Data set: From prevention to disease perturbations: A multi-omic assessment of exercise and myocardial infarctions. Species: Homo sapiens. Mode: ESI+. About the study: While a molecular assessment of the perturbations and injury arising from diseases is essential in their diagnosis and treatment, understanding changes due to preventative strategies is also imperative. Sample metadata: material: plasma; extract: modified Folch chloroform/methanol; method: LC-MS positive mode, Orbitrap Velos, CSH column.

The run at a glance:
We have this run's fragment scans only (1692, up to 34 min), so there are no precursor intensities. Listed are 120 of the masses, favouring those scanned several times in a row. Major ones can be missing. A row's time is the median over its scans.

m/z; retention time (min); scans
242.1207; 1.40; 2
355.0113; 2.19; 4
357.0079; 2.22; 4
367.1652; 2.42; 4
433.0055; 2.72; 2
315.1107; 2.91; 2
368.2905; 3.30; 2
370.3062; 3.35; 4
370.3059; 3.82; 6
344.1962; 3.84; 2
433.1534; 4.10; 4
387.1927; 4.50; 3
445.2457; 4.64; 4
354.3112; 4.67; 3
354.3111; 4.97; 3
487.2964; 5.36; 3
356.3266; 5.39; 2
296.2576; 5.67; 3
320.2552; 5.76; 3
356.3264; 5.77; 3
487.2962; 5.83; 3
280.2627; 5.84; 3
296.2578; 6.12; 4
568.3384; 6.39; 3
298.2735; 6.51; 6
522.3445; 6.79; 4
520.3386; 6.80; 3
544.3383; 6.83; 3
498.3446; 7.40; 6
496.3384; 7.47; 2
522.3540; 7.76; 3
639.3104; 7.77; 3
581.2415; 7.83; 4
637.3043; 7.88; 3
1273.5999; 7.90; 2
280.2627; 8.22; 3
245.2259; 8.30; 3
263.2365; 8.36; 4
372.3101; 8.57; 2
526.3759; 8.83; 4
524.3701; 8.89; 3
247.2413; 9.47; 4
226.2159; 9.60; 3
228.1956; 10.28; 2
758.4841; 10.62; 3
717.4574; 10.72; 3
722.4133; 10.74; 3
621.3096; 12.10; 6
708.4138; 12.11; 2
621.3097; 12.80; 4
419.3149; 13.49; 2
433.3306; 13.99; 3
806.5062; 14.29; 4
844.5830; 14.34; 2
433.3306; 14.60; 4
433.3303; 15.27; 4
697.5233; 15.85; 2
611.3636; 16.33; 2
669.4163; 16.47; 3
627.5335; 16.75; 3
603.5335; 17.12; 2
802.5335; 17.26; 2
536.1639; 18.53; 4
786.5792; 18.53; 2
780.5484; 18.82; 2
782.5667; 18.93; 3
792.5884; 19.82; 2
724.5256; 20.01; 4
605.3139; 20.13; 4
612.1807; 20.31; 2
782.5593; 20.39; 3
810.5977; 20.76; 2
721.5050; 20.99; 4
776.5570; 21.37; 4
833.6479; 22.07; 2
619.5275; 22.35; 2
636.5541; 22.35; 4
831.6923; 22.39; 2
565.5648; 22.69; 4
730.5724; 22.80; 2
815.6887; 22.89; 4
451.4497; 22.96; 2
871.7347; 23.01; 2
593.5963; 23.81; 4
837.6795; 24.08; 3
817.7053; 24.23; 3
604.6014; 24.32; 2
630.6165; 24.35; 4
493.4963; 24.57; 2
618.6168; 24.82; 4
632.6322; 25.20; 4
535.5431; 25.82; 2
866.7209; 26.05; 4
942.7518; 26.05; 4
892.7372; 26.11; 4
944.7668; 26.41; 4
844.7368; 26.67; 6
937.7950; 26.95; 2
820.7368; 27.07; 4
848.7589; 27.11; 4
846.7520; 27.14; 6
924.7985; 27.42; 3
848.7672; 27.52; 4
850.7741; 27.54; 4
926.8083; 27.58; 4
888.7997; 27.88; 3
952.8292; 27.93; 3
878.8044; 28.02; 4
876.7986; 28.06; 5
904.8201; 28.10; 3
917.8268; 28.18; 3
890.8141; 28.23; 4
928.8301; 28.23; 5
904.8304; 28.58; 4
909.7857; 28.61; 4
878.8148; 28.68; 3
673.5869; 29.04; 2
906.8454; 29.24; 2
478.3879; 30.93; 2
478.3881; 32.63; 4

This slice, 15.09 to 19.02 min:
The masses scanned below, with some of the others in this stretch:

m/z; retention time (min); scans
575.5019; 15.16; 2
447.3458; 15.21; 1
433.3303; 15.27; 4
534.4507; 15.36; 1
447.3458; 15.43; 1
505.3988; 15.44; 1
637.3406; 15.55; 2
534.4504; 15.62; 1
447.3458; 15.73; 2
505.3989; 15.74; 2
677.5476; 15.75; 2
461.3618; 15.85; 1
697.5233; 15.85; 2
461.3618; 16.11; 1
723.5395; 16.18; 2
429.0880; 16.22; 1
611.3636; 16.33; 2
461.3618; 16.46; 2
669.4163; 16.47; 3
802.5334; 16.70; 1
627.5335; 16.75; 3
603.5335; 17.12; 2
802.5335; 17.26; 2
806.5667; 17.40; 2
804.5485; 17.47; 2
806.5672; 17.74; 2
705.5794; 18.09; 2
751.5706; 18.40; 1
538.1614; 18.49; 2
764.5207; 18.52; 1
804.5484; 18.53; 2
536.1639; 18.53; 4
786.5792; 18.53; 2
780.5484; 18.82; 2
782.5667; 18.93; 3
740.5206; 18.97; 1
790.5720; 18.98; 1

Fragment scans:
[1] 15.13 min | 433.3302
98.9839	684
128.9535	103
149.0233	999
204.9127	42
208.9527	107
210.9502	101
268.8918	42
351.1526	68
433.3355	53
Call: Tentative composition C27H45O4+.
Peaks: 149.0233: C8H5O3+; 433.3355: C27H45O4+ precursor
Chance of each structure for C27H44O4 [M+H]+: 2-O-decyl 1-O-nonyl benzene-1,2-dicarboxylate, CCCCCCCCCCOC(=O)c1ccccc1C(=O)OCCCCCCCCC 16%; none of these 84%

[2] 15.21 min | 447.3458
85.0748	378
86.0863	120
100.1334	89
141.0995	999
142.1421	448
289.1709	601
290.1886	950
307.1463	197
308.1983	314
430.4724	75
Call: Tentative composition C28H47O4+. This scan alone may not settle the call. Some main peaks are unassigned, so the spectrum may be mixed.

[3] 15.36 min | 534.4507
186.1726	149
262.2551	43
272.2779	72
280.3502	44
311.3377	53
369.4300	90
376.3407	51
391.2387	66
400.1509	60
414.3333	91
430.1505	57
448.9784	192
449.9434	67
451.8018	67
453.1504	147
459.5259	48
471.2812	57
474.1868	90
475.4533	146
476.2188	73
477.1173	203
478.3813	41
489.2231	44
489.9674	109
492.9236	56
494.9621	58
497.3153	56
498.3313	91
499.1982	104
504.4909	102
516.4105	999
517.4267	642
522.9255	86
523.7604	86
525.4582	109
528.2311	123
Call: Tentative composition C33H60NO4+. Some main peaks are unassigned, so the spectrum may be mixed.

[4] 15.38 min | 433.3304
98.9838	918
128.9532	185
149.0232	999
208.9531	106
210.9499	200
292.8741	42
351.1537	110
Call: Tentative composition C27H45O4+. Some main peaks are unassigned, so the spectrum may be mixed.

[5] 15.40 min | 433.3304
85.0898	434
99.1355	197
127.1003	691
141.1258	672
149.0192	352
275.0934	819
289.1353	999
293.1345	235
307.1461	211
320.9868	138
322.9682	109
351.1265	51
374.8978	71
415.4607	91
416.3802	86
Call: Tentative composition C27H45O4+. This scan alone may not settle the call. Some main peaks are unassigned, so the spectrum may be mixed.

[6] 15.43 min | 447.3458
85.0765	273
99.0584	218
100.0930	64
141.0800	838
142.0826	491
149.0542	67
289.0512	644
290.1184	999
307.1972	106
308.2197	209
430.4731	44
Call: Tentative composition C28H47O4+. This scan alone may not settle the call. Some main peaks are unassigned, so the spectrum may be mixed.

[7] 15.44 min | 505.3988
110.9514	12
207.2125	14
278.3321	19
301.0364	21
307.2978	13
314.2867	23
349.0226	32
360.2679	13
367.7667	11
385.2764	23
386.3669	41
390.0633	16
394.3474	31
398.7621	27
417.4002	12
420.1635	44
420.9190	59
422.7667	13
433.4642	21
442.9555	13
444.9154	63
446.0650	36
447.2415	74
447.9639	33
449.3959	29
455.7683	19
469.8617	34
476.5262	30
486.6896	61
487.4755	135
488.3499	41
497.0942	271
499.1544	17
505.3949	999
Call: Reads as siloxane background ion. This scan alone may not settle the call.

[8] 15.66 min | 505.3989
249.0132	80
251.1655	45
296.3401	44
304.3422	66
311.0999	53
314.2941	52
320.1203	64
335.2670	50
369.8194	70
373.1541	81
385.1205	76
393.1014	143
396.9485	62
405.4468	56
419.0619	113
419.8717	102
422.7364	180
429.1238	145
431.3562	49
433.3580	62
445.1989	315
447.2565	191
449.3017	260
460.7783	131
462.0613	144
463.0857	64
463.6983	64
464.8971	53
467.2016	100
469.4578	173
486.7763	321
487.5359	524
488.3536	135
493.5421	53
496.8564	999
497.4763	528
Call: Reads as siloxane background ion. This scan alone may not settle the call.

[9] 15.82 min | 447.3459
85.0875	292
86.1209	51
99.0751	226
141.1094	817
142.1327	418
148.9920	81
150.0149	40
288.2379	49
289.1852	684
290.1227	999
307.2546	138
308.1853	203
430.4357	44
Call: Tentative composition C28H47O4+. Some main peaks are unassigned, so the spectrum may be mixed.

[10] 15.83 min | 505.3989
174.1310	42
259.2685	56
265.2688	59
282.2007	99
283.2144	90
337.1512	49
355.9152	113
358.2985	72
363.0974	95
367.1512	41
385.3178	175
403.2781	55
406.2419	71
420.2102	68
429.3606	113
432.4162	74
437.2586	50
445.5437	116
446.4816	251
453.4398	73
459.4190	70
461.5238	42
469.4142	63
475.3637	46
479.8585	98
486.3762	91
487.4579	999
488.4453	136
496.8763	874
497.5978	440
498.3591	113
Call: Reads as siloxane background ion. This scan alone may not settle the call.

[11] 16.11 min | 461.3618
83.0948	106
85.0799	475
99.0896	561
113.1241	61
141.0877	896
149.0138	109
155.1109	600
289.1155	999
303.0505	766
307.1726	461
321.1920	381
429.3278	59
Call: Ion formula C29H49O4+; adduct and structure open. This scan alone may not settle the call. Some main peaks are unassigned, so the spectrum may be mixed.

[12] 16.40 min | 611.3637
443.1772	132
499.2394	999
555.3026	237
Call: Tentative composition C40H52O3P+. Likely class: Benzene and substituted derivatives.
Peaks: 443.1772: C28H28O3P+; 499.2394: C32H36O3P+; 555.3026: C36H44O3P+ (C4H8 lost)
Chance of each structure for C40H51O3P [M+H]+: CC(C)(C)c1ccc(OP(Oc2ccc(-c3ccccc3)cc2)Oc2ccc(C(C)(C)C)cc2C(C)(C)C)c(C(C)(C)C)c1 (in silico) 10%; none of these 90%

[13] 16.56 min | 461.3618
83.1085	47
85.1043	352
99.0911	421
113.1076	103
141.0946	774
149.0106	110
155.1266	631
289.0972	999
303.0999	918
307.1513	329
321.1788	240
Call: Ion formula C29H49O4+; adduct and structure open. This scan alone may not settle the call. Some main peaks are unassigned, so the spectrum may be mixed.

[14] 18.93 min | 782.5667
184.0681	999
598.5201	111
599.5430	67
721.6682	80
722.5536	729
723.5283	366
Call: Tentative composition C44H81NO8P+.

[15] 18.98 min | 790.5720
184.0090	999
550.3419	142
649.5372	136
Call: Tentative composition C46H81NO7P+. This scan alone may not settle the call.

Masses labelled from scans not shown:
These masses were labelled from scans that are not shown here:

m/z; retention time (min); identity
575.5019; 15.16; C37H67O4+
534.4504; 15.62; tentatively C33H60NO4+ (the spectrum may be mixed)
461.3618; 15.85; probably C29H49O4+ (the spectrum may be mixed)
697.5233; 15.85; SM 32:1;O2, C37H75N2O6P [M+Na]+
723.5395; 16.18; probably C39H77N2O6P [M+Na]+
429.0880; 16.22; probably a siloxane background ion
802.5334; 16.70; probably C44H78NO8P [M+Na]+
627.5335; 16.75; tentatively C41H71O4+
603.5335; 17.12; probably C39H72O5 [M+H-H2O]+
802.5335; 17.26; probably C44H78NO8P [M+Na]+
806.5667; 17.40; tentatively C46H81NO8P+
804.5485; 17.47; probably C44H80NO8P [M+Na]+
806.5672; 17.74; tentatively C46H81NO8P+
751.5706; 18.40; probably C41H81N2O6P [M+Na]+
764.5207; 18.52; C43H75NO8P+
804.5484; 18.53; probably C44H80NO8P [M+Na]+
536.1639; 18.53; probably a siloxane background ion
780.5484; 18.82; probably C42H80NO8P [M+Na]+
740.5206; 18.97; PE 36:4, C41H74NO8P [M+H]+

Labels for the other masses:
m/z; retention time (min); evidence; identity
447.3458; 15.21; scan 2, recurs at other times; tentatively C28H47O4+ (the spectrum may be mixed) (perhaps background, or a peak's tail)
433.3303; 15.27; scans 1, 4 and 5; tentatively C27H45O4+
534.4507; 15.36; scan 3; tentatively C33H60NO4+ (the spectrum may be mixed)
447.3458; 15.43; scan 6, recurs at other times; tentatively C28H47O4+ (the spectrum may be mixed) (perhaps background, or a peak's tail)
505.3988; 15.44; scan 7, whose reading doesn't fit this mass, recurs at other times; unknown (perhaps background, or a peak's tail)
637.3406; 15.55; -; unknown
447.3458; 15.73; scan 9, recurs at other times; tentatively C28H47O4+ (the spectrum may be mixed) (perhaps background, or a peak's tail)
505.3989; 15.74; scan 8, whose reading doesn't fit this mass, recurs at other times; unknown (perhaps background, or a peak's tail)
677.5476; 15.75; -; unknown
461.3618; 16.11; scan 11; probably C29H49O4+ (the spectrum may be mixed)
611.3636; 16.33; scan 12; tentatively C40H52O3P+
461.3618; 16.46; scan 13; probably C29H49O4+ (the spectrum may be mixed)
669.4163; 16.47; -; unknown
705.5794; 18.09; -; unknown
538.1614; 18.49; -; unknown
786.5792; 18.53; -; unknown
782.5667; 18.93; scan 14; tentatively C44H81NO8P+
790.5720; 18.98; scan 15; tentatively C46H81NO7P+